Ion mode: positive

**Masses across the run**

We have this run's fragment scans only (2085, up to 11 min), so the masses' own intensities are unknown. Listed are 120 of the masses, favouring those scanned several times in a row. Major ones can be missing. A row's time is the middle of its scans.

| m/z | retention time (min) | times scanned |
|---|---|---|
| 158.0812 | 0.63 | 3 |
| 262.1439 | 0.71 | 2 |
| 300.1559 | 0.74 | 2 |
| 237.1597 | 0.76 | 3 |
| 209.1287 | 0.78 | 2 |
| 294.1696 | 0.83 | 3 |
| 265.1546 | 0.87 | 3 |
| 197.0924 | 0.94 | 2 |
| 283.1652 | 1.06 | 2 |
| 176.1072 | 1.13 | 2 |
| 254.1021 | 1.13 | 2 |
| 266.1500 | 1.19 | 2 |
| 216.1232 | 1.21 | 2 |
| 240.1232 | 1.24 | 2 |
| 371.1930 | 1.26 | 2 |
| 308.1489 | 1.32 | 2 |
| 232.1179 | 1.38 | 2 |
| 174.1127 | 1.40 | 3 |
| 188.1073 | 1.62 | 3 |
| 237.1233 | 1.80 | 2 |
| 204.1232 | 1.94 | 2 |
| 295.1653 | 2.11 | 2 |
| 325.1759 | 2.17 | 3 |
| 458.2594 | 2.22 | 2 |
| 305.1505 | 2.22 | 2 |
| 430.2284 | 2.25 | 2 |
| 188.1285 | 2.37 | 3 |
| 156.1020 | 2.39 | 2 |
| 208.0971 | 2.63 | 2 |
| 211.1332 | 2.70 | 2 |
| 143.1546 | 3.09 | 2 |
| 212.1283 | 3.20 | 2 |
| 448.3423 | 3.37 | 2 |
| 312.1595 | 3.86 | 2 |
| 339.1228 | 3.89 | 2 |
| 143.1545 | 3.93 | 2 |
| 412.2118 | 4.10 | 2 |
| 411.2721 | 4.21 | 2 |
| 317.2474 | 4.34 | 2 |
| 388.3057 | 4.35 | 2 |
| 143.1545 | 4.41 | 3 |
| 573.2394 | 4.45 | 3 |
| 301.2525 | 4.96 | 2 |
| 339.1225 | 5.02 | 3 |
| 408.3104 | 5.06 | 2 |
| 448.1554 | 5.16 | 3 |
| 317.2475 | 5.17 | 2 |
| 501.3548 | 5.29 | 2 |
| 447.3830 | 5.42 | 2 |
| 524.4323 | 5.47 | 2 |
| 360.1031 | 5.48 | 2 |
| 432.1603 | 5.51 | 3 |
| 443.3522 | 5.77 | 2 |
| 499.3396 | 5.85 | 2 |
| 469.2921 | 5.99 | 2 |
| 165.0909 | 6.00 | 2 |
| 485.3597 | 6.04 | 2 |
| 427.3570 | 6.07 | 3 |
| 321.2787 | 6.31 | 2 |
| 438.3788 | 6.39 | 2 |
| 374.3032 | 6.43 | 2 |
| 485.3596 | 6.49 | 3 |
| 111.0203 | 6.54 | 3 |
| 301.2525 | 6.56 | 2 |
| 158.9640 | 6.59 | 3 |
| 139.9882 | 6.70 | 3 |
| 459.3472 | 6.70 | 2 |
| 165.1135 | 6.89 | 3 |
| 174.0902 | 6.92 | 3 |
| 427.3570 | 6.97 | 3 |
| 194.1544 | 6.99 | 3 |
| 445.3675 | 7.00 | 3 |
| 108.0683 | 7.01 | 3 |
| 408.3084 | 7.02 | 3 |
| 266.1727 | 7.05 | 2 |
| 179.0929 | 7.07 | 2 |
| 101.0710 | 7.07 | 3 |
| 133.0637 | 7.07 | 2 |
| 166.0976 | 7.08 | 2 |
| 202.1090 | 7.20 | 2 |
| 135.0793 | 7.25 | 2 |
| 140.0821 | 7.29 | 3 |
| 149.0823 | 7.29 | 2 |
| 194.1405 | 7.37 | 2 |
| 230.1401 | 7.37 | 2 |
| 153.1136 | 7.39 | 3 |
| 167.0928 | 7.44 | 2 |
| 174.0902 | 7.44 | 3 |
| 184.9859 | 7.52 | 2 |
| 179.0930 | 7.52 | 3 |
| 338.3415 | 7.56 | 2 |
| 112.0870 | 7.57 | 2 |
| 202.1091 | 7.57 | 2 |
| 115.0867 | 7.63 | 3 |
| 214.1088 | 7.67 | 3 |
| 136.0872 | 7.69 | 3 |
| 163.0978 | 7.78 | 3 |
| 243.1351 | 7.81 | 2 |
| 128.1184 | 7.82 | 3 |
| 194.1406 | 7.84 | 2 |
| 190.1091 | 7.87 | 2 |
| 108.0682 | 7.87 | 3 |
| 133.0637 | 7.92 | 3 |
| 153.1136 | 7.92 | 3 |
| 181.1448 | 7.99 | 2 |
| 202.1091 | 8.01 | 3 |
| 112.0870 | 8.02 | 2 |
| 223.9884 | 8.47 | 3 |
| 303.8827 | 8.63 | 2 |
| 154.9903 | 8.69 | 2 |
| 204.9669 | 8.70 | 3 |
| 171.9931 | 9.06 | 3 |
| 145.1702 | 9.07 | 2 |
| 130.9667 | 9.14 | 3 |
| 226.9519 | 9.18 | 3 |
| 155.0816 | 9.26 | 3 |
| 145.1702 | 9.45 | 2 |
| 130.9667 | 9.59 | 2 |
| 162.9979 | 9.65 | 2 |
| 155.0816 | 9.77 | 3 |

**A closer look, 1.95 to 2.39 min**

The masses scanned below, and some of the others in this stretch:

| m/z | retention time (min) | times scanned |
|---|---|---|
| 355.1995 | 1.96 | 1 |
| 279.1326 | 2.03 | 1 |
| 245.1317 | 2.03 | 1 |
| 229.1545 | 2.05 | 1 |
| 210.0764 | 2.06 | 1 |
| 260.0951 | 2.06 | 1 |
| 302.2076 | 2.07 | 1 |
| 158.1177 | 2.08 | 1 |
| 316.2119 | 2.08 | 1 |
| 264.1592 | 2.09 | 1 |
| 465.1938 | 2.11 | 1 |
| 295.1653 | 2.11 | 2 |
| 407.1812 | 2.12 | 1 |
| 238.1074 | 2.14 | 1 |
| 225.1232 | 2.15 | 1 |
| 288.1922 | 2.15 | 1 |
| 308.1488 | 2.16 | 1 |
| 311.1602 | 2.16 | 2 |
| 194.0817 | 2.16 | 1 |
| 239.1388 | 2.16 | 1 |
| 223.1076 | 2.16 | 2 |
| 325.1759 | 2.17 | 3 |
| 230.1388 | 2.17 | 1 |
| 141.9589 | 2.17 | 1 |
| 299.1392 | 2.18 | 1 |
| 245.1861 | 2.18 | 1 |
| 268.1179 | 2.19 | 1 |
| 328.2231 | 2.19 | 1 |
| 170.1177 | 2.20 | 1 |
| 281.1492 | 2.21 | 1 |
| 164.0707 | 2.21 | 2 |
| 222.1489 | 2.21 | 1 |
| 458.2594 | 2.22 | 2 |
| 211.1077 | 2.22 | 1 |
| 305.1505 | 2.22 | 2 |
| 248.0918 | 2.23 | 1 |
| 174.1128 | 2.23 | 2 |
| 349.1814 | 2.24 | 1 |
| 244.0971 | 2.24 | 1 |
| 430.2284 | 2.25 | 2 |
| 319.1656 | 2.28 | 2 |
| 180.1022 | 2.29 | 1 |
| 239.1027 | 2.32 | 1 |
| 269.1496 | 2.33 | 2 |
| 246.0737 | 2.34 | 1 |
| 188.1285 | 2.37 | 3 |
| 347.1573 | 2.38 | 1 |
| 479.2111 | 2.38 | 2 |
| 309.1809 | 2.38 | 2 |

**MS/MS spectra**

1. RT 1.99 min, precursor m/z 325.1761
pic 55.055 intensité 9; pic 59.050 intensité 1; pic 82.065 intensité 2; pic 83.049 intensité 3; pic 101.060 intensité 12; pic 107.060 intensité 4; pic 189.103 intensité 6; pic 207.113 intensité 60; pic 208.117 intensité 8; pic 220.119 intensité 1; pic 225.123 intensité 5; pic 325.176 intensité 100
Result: Best ion formula, uncertain: C16H25N2O5+. A better scan would help confirm this.
Peak assignments: 325.176 precursor; 225.123 C11H17N2O3+; 207.113 C11H15N2O2+; 189.103 C11H13N2O+; 107.060 C6H7N2+; 101.060 C5H9O2+; 83.049 C5H7O+; 55.055 C4H7+

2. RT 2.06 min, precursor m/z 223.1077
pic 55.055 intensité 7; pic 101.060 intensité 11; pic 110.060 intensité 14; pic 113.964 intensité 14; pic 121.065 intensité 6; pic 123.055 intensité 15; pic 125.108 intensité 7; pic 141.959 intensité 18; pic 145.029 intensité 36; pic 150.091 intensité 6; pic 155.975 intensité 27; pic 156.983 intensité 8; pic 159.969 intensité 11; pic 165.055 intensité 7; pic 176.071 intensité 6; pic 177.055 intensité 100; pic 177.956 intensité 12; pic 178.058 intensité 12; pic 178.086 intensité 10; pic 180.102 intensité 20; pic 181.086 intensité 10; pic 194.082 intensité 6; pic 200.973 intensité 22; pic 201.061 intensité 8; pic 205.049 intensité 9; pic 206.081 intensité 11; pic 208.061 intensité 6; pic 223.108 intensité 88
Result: Best ion formula, uncertain: C11H15N2O3+.
Peak assignments: 223.108 precursor; 206.081 C11H12NO3+ (NH3 lost); 194.082 C10H12NO3+ (CH3N lost); 181.086 C10H13O3+ (CH2N2 lost); 180.102 C10H14NO2+ (HNCO lost); 178.086 C10H12NO2+ (CH3NO lost); 177.055 C10H9O3+ (CH6N2 lost); 176.071 C10H10NO2+ (CH5NO lost); 165.055 C9H9O3+ (C2H6N2 lost); 150.091 C9H12NO+ (C2H3NO2 lost); 145.029 C9H5O2+; 125.108 C7H13N2+ (C4H2O3 lost); 123.055 C6H7N2O+; 121.065 C8H9O+; 110.060 C6H8NO+; 101.060 C5H9O2+; 55.055 C4H7+

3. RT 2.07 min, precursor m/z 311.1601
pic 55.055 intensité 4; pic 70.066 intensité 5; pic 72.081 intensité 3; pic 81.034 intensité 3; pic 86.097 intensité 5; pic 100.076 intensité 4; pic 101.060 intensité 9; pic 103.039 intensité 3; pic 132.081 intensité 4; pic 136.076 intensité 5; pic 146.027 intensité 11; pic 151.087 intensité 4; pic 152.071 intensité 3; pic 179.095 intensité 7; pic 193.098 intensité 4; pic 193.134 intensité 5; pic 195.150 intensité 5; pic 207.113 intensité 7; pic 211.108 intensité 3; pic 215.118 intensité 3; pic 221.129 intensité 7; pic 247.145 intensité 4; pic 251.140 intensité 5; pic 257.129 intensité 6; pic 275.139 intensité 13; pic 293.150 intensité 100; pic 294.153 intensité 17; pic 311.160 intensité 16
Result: Best ion formula, uncertain: C15H23N2O5+.
Peak assignments: 311.160 precursor; 293.150 C15H21N2O4+ (H2O lost); 275.139 C15H19N2O3+ (2 H2O lost); 257.129 C15H17N2O2+ (3 H2O lost); 251.140 C13H19N2O3+ (C2H4O2 lost); 221.129 C12H17N2O2+ (C3H6O3 lost); 207.113 C11H15N2O2+; 195.150 C11H19N2O+; 193.134 C11H17N2O+; 193.098 C10H13N2O2+; 151.087 C8H11N2O+; 136.076 C8H10NO+; 101.060 C5H9O2+; 100.076 C5H10NO+; 86.097 C5H12N+; 70.066 C4H8N+; 55.055 C4H7+

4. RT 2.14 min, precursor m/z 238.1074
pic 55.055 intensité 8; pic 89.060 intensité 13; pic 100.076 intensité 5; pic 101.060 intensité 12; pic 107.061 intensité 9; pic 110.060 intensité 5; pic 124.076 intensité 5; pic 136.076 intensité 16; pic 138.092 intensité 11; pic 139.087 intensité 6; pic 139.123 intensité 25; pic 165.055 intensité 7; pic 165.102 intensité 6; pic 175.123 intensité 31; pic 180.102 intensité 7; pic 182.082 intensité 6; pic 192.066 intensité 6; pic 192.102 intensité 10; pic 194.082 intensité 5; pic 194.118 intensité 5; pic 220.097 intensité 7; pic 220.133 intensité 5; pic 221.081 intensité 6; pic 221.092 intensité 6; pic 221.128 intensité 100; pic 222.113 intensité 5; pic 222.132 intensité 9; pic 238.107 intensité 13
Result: Best ion formula, uncertain: C12H16NO4+. Much of the strong signal is not assigned to this ion.

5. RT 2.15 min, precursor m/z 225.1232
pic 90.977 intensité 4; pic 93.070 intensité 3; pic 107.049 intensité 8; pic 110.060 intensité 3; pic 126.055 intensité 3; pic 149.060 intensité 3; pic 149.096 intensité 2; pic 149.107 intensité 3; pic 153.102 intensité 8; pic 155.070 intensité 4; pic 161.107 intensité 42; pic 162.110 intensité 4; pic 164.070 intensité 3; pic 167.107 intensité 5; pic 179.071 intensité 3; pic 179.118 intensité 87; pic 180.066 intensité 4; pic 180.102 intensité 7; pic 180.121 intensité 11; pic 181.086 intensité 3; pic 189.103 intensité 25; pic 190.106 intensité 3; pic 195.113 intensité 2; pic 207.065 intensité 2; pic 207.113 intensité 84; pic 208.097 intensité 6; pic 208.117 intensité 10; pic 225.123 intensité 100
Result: Ion formula C11H17N2O3+; adduct and structure open.
Peak assignments: 225.123 precursor; 208.097 C11H14NO3+ (NH3 lost); 207.113 C11H15N2O2+ (H2O lost); 189.103 C11H13N2O+ (2 H2O lost); 180.102 C10H14NO2+ (CH3NO lost); 180.066 C9H10NO3+ (C2H7N lost); 179.118 C10H15N2O+ (CH2O2 lost); 167.107 C10H15O2+ (CH2N2O lost); 161.107 C10H13N2+ (CH2O2 + H2O lost); 155.070 C8H11O3+ (C3H6N2 lost); 153.102 C8H13N2O+ (C3H4O2 lost); 107.049 C7H7O+

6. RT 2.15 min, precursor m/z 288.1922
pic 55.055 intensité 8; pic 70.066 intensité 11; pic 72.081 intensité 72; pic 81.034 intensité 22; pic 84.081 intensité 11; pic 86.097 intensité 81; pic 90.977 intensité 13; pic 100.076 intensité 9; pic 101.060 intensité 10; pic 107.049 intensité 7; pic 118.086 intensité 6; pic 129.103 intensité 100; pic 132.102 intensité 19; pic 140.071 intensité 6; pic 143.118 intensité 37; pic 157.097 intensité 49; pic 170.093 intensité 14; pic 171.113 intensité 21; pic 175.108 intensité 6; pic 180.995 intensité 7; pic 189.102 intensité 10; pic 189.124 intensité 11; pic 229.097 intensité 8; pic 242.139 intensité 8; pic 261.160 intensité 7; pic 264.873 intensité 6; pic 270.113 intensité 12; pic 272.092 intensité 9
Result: C13H26N3O4+; most likely C13H25N3O4 as [M+H]+. No structure assigned.
Candidates for C13H25N3O4 [M+H]+, with the chance of each: 0.07 Gly-Ile-Val, CCC(C)C(NC(=O)CN)C(=O)NC(C(=O)O)C(C)C; 0.06 Gly-Val-Ile, CCC(C)C(NC(=O)C(NC(=O)CN)C(C)C)C(=O)O; 0.87 something else
Peak assignments: 242.139 C12H20NO4+ (CH6N2 lost); 189.124 C8H17N2O3+ (C5H9NO lost); 189.102 C11H13N2O+; 175.108 C7H15N2O3+; 171.113 C8H15N2O2+; 170.093 C7H12N3O2+; 157.097 C7H13N2O2+; 143.118 C7H15N2O+; 140.071 C7H10NO2+; 132.102 C6H14NO2+; 129.103 C6H13N2O+; 118.086 C5H12NO2+; 107.049 C7H7O+; 101.060 C5H9O2+; 100.076 C5H10NO+; 86.097 C5H12N+; 84.081 C5H10N+; 81.034 C5H5O+; 72.081 C4H10N+; 70.066 C4H8N+; 55.055 C4H7+

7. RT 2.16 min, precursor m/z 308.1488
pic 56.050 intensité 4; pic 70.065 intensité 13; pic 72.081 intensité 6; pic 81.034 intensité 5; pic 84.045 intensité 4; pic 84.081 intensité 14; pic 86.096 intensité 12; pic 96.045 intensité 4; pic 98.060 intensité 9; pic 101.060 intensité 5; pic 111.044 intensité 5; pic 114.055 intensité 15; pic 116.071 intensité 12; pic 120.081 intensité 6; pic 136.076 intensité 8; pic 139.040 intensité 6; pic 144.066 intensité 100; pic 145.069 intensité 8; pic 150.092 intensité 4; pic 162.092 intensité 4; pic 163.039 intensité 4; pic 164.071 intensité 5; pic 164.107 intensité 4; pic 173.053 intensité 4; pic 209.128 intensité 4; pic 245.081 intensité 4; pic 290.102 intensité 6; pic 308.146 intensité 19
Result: C16H22NO5+; most likely C16H21NO5 as [M+H]+. No structure assigned.
Candidates for C16H21NO5 [M+H]+, with the chance of each: 0.15 2-(4-phenylbutanoylamino)hexanedioic acid, O=C(O)CCCC(NC(=O)CCCc1ccccc1)C(=O)O; 0.85 something else
Peak assignments: 308.146 precursor; 164.107 C10H14NO+; 164.071 C9H10NO2+; 144.066 C6H10NO3+; 139.040 C7H7O3+; 136.076 C8H10NO+; 120.081 C8H10N+; 116.071 C5H10NO2+; 114.055 C5H8NO2+; 111.044 C6H7O2+; 101.060 C5H9O2+; 98.060 C5H8NO+; 96.045 C5H6NO+; 86.096 C5H12N+; 84.081 C5H10N+; 81.034 C5H5O+; 72.081 C4H10N+; 70.065 C4H8N+

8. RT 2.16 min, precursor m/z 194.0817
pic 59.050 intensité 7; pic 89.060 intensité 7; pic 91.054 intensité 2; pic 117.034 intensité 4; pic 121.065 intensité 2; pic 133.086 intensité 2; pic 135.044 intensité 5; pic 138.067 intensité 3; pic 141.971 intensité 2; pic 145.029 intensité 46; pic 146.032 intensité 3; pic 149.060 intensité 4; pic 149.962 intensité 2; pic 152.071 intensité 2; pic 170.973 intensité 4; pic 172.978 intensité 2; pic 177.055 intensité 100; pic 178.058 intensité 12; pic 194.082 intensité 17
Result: Ion formula C10H12NO3+; adduct and structure open.
Peak assignments: 194.082 precursor; 177.055 C10H9O3+ (NH3 lost); 149.060 C9H9O2+ (CH3NO lost); 145.029 C9H5O2+; 135.044 C8H7O2+ (C2H5NO lost); 89.060 C4H9O2+; 59.050 C3H7O+

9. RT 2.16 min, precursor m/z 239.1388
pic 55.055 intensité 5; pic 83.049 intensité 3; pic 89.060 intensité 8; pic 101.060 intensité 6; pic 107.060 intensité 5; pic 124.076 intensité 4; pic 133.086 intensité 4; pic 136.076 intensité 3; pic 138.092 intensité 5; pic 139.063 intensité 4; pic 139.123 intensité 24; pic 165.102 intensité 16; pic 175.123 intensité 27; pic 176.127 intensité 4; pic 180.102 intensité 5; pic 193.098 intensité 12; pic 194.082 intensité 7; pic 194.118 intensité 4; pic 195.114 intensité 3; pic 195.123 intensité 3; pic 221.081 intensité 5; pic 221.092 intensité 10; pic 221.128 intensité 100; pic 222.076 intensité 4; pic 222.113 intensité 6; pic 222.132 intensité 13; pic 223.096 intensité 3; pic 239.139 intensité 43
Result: Ion formula C12H19N2O3+; adduct and structure open.
Peak assignments: 239.139 precursor; 222.113 C12H16NO3+ (NH3 lost); 221.128 C12H17N2O2+ (H2O lost); 194.082 C10H12NO3+ (C2H7N lost); 193.098 C10H13N2O2+ (C2H6O lost); 180.102 C10H14NO2+ (C2H5NO lost); 175.123 C11H15N2+ (CH2O2 + H2O lost); 165.102 C9H13N2O+ (C3H6O2 lost); 139.123 C8H15N2+; 138.092 C8H12NO+; 107.060 C6H7N2+; 101.060 C5H9O2+; 55.055 C4H7+

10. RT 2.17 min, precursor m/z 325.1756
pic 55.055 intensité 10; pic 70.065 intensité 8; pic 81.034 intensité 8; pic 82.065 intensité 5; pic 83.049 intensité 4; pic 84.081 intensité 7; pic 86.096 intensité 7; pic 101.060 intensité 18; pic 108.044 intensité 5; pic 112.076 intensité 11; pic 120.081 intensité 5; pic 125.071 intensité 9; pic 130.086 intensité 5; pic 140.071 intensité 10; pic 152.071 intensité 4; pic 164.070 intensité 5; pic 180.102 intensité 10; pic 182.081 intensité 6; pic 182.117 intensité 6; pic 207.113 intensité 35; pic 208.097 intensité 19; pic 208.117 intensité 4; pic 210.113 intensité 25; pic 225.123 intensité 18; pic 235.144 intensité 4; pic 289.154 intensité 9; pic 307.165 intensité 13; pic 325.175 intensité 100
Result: C16H25N2O5+; most likely C16H24N2O5 as [M+H]+. No structure assigned. A better scan would help confirm this.
Peak assignments: 325.175 precursor; 307.165 C16H23N2O4+ (H2O lost); 289.154 C16H21N2O3+ (2 H2O lost); 235.144 C13H19N2O2+ (C3H6O3 lost); 225.123 C11H17N2O3+; 210.113 C11H16NO3+; 208.097 C11H14NO3+; 207.113 C11H15N2O2+; 182.117 C10H16NO2+; 182.081 C9H12NO3+; 180.102 C10H14NO2+; 164.070 C9H10NO2+; 152.071 C8H10NO2+; 140.071 C7H10NO2+; 130.086 C6H12NO2+; 125.071 C6H9N2O+; 120.081 C8H10N+; 112.076 C6H10NO+; 108.044 C6H6NO+; 101.060 C5H9O2+; 86.096 C5H12N+; 84.081 C5H10N+; 83.049 C5H7O+; 82.065 C5H8N+; 81.034 C5H5O+; 70.065 C4H8N+; 55.055 C4H7+

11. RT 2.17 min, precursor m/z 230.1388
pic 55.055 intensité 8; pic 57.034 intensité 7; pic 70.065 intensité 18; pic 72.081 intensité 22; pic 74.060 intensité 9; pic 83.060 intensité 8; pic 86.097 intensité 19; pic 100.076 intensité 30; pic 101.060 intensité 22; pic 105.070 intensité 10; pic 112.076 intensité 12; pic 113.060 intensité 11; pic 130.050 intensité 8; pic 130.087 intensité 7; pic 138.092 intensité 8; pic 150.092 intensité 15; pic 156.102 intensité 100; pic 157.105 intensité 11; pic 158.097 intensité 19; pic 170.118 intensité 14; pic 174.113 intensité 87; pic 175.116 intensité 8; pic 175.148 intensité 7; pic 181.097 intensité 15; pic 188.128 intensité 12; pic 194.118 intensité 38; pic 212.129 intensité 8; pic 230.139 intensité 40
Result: C11H20NO4+; most likely C11H19NO4 as [M+H]+. No structure assigned.
Peak assignments: 230.139 precursor; 212.129 C11H18NO3+ (H2O lost); 194.118 C11H16NO2+ (2 H2O lost); 188.128 C9H18NO3+ (C2H2O lost); 174.113 C8H16NO3+ (C3H4O lost); 170.118 C9H16NO2+ (C2H4O2 lost); 158.097 C11H12N+; 156.102 C8H14NO2+ (C3H6O2 lost); 150.092 C9H12NO+; 138.092 C8H12NO+ (C3H8O3 lost); 130.087 C6H12NO2+; 130.050 C5H8NO3+; 113.060 C6H9O2+; 112.076 C6H10NO+; 105.070 C8H9+; 101.060 C5H9O2+; 100.076 C5H10NO+; 86.097 C5H12N+; 74.060 C3H8NO+; 72.081 C4H10N+; 70.065 C4H8N+; 57.034 C3H5O+; 55.055 C4H7+

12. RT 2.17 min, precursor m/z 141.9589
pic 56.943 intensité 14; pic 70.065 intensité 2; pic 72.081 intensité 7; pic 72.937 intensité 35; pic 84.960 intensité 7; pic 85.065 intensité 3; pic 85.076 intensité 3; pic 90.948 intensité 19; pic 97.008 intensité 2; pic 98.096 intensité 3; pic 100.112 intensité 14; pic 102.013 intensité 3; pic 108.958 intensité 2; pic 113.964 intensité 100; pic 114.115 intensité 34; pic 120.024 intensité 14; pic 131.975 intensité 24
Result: Reads as inorganic or metal-containing ion.

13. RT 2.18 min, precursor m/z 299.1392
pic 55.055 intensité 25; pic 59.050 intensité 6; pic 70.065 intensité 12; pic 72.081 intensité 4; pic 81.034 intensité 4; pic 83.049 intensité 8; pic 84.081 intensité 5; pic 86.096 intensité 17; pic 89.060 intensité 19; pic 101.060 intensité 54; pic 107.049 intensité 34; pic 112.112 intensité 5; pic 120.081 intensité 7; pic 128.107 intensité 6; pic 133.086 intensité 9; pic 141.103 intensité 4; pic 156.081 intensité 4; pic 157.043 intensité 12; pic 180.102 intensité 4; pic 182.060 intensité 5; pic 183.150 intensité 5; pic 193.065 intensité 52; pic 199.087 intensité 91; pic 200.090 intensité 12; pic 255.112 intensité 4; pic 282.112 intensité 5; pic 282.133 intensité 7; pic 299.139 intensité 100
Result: Ion formula C17H19N2O3+; adduct and structure open. A better scan would help confirm this.
Peak assignments: 299.139 precursor; 282.112 C17H16NO3+ (NH3 lost); 255.112 C15H15N2O2+ (C2H4O lost); 199.087 C12H11N2O+; 193.065 C14H9O+; 182.060 C12H8NO+; 180.102 C10H14NO2+; 156.081 C11H10N+; 128.107 C7H14NO+; 120.081 C8H10N+; 112.112 C7H14N+; 107.049 C7H7O+; 101.060 C5H9O2+; 86.096 C5H12N+; 84.081 C5H10N+; 83.049 C5H7O+; 81.034 C5H5O+; 72.081 C4H10N+; 70.065 C4H8N+; 59.050 C3H7O+; 55.055 C4H7+

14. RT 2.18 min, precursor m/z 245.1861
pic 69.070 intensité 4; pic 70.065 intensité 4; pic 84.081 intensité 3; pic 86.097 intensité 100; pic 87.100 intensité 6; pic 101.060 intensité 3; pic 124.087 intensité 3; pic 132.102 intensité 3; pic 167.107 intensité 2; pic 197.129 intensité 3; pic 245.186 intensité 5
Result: C12H25N2O3+; most likely C12H24N2O3 as [M+H]+. No structure assigned.
Candidates for C12H24N2O3 [M+H]+, with the chance of each: 0.06 Isoleucylisoleucine, CCC(C)C(N)C(=O)NC(C(=O)O)C(C)CC; 0.05 Leucylleucine, CC(C)CC(N)C(=O)NC(CC(C)C)C(=O)O; 0.05 H-Leu-Ile-OH, CCC(C)C(NC(=O)C(N)CC(C)C)C(=O)O; 0.04 H-Ile-Leu-OH, CCC(C)C(N)C(=O)NC(CC(C)C)C(=O)O; 0.80 something else
Peak assignments: 245.186 precursor; 86.097 C5H12N+; 70.065 C4H8N+

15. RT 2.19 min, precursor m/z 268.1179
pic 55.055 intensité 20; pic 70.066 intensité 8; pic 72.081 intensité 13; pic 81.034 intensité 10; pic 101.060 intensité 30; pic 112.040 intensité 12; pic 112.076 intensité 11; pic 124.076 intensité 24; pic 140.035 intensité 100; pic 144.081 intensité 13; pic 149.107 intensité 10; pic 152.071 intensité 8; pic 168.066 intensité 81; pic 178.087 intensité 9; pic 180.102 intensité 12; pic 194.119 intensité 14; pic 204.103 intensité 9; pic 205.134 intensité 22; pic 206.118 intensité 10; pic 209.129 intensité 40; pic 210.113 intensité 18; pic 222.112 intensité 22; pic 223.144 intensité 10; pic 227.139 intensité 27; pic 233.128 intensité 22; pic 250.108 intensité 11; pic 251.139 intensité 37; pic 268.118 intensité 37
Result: C13H18NO5+; most likely C13H17NO5 as [M+H]+. No structure assigned.
Peak assignments: 268.118 precursor; 250.108 C13H16NO4+ (H2O lost); 222.112 C12H16NO3+ (CH2O2 lost); 210.113 C11H16NO3+ (C2H2O2 lost); 206.118 C12H16NO2+ (CH2O3 lost); 204.103 C12H14NO2+ (CH2O2 + H2O lost); 194.119 C11H16NO2+ (C2H2O3 lost); 180.102 C10H14NO2+ (C3H4O3 lost); 178.087 C10H12NO2+ (C3H6O3 lost); 168.066 C8H10NO3+; 152.071 C8H10NO2+; 144.081 C10H10N+; 140.035 C6H6NO3+; 124.076 C7H10NO+; 112.076 C6H10NO+; 112.040 C5H6NO2+; 101.060 C5H9O2+; 81.034 C5H5O+; 72.081 C4H10N+; 70.066 C4H8N+; 55.055 C4H7+

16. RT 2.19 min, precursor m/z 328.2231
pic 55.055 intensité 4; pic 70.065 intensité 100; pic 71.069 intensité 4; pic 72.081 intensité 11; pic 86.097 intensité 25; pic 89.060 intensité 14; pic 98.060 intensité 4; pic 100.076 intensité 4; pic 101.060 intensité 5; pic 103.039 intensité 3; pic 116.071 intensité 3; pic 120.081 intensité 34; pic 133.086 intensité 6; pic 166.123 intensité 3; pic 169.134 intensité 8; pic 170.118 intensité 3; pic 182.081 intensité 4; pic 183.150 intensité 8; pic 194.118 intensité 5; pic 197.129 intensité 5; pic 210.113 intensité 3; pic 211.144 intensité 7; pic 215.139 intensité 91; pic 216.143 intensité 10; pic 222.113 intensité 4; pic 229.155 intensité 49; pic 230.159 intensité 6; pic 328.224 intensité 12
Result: C16H30N3O4+; most likely C16H29N3O4 as [M+H]+. No structure assigned.
Candidates for C16H29N3O4 [M+H]+, with the chance of each: 0.18 Diprotin B, CC(C)CC(NC(=O)C1CCCN1C(=O)C(N)C(C)C)C(=O)O; 0.12 CCC(C)C(NC(=O)C1CCCN1C(=O)C(N)C(C)C)C(=O)O; 0.11 Ile-Pro-Val, CCC(C)C(N)C(=O)N1CCCC1C(=O)NC(C(=O)O)C(C)C; 0.04 Leu-Pro-Val, CC(C)CC(N)C(=O)N1CCCC1C(=O)NC(C(=O)O)C(C)C; 0.55 something else
Peak assignments: 328.224 precursor; 229.155 C11H21N2O3+ (C5H9NO lost); 215.139 C10H19N2O3+; 211.144 C11H19N2O2+; 197.129 C10H17N2O2+; 194.118 C11H16NO2+; 183.150 C10H19N2O+; 169.134 C9H17N2O+; 120.081 C8H10N+; 101.060 C5H9O2+; 98.060 C5H8NO+; 86.097 C5H12N+; 72.081 C4H10N+; 70.065 C4H8N+; 55.055 C4H7+

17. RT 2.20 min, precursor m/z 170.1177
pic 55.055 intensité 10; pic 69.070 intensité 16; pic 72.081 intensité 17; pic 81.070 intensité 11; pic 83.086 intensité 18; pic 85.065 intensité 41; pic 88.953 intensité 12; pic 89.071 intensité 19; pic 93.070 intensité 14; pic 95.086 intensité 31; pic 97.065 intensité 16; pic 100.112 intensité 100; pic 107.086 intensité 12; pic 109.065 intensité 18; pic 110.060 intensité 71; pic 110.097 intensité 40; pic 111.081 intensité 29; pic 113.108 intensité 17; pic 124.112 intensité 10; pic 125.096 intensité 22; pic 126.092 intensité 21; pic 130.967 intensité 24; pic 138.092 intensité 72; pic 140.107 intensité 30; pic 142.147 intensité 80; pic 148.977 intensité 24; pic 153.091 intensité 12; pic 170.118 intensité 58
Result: C9H16NO2+; most likely C9H15NO2 as [M+H]+. No structure assigned.
Peak assignments: 170.118 precursor; 153.091 C9H13O2+ (NH3 lost); 140.107 C8H14NO+ (CH2O lost); 138.092 C8H12NO+ (CH4O lost); 126.092 C7H12NO+ (C2H4O lost); 125.096 C8H13O+ (CH3NO lost); 124.112 C8H14N+ (CH2O2 lost); 111.081 C7H11O+ (C2H5NO lost); 110.097 C7H12N+ (C2H4O2 lost); 110.060 C6H8NO+ (C3H8O lost); 109.065 C7H9O+ (C2H7NO lost); 107.086 C8H11+ (CH5NO2 lost); 100.112 C6H14N+ (C3H2O2 lost); 97.065 C6H9O+ (C3H7NO lost); 95.086 C7H11+ (C2H5NO2 lost); 93.070 C7H9+ (C2H7NO2 lost); 85.065 C5H9O+ (C4H7NO lost); 83.086 C6H11+ (C3H5NO2 lost); 81.070 C6H9+ (C3H7NO2 lost); 72.081 C4H10N+ (C5H6O2 lost); 69.070 C5H9+; 55.055 C4H7+

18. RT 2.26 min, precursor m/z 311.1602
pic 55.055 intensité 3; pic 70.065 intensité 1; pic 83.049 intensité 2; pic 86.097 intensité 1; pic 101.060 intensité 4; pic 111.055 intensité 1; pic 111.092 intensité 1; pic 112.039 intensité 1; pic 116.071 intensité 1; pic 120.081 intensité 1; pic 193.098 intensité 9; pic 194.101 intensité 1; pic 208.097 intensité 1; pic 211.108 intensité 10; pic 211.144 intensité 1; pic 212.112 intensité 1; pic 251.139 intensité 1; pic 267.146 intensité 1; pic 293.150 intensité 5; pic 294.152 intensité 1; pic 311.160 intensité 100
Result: Best ion formula, uncertain: C15H23N2O5+.
Candidates for C15H22N2O5 [M+H]+, with the chance of each: 0.31 5-[[3-(4-carboxybutoxy)-2-pyridinyl]amino]pentanoic acid, O=C(O)CCCCNc1ncccc1OCCCCC(=O)O; 0.03 O=C(O)CCCCN(CCCCC(=O)O)c1ncccc1O (in silico); 0.66 something else
Peak assignments: 311.160 precursor; 293.150 C15H21N2O4+ (H2O lost); 251.139 C13H19N2O3+ (C2H4O2 lost); 211.144 C11H19N2O2+; 211.108 C10H15N2O3+; 208.097 C11H14NO3+; 193.098 C10H13N2O2+; 120.081 C8H10N+; 116.071 C5H10NO2+; 112.039 C5H6NO2+; 111.092 C6H11N2+; 111.055 C5H7N2O+; 101.060 C5H9O2+; 86.097 C5H12N+; 83.049 C5H7O+; 70.065 C4H8N+; 55.055 C4H7+

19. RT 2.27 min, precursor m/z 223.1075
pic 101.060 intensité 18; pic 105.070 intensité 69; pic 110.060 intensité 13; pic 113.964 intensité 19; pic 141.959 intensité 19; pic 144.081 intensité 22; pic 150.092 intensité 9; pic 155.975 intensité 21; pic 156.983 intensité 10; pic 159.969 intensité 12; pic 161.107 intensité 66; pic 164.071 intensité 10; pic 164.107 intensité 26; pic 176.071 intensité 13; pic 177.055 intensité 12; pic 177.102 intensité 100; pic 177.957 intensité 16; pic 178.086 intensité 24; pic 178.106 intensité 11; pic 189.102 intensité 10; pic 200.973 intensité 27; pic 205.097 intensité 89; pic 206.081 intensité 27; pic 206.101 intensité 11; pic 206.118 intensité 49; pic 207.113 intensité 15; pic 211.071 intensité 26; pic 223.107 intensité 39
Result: C11H15N2O3+; most likely C11H14N2O3 as [M+H]+. No structure assigned.
Peak assignments: 223.107 precursor; 206.081 C11H12NO3+ (NH3 lost); 205.097 C11H13N2O2+ (H2O lost); 178.086 C10H12NO2+ (CH3NO lost); 177.102 C10H13N2O+ (CH2O2 lost); 177.055 C10H9O3+ (CH6N2 lost); 176.071 C10H10NO2+ (CH5NO lost); 164.107 C10H14NO+ (CHNO2 lost); 164.071 C9H10NO2+ (C2H5NO lost); 161.107 C10H13N2+ (CH2O3 lost); 150.092 C9H12NO+ (C2H3NO2 lost); 144.081 C10H10N+ (CH5NO3 lost); 110.060 C6H8NO+; 105.070 C8H9+; 101.060 C5H9O2+

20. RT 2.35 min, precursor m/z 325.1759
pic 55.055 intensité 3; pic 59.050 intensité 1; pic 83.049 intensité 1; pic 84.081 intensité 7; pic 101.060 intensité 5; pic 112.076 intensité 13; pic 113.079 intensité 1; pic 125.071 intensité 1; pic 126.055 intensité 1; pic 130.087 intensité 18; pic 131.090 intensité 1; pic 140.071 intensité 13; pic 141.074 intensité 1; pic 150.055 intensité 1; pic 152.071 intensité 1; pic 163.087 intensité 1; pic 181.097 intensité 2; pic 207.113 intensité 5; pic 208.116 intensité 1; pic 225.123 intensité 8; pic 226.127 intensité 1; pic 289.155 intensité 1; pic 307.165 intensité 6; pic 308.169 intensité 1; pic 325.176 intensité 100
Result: Ion formula C16H25N2O5+; adduct and structure open.
Peak assignments: 325.176 precursor; 307.165 C16H23N2O4+ (H2O lost); 289.155 C16H21N2O3+ (2 H2O lost); 225.123 C11H17N2O3+; 207.113 C11H15N2O2+; 181.097 C9H13N2O2+; 163.087 C9H11N2O+; 140.071 C7H10NO2+; 130.087 C6H12NO2+; 126.055 C6H8NO2+; 125.071 C6H9N2O+; 112.076 C6H10NO+; 101.060 C5H9O2+; 84.081 C5H10N+; 83.049 C5H7O+; 55.055 C4H7+

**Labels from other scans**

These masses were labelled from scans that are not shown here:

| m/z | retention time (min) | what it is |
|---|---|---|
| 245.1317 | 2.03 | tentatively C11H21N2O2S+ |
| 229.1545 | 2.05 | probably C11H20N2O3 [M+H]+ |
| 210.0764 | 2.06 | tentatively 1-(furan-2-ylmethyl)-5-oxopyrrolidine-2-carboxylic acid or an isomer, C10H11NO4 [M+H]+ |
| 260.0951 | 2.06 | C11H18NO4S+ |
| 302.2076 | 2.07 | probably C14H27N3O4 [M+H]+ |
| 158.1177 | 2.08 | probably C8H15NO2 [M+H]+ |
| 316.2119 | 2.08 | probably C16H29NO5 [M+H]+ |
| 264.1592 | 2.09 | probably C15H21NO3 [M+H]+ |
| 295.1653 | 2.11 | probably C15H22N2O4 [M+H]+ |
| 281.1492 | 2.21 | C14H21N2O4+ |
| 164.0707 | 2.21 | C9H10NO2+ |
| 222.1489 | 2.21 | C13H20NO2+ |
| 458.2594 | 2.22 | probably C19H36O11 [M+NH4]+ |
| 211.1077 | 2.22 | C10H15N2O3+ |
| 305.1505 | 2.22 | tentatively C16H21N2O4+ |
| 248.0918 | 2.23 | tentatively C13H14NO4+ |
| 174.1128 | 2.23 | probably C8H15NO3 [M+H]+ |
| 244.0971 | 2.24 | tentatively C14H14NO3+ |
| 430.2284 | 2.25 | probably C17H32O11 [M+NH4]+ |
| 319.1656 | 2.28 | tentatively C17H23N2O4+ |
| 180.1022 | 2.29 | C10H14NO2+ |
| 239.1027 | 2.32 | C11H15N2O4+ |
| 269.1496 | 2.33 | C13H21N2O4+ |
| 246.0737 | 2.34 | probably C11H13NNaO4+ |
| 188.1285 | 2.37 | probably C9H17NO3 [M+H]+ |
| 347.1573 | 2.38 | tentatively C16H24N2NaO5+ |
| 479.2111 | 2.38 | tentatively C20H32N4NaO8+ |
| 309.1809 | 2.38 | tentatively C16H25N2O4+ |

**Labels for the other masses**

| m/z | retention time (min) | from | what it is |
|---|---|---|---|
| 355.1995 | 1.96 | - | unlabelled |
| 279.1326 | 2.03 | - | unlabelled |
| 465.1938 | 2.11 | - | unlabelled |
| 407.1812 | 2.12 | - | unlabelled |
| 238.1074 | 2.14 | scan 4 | tentatively C12H16NO4+ (the spectrum may be mixed) |
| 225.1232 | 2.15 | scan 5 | C11H17N2O3+ |
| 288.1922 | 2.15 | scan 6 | probably C13H25N3O4 [M+H]+ |
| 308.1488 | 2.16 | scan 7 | probably C16H21NO5 [M+H]+ |
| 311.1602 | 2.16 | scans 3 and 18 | tentatively C15H23N2O5+ |
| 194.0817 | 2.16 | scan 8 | C10H12NO3+ |
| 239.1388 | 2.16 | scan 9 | C12H19N2O3+ |
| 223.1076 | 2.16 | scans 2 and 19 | probably C11H14N2O3 [M+H]+ |
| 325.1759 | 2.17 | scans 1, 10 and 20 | probably C16H24N2O5 [M+H]+ |
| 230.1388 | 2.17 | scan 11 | probably C11H19NO4 [M+H]+ |
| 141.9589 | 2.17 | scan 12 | probably an inorganic or metal-containing ion |
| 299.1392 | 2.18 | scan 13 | probably C17H19N2O3+ |
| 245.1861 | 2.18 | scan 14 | probably C12H24N2O3 [M+H]+ |
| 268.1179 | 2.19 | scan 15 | probably C13H17NO5 [M+H]+ |
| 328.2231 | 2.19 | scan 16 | probably C16H29N3O4 [M+H]+ |
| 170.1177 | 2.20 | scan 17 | probably C9H15NO2 [M+H]+ |
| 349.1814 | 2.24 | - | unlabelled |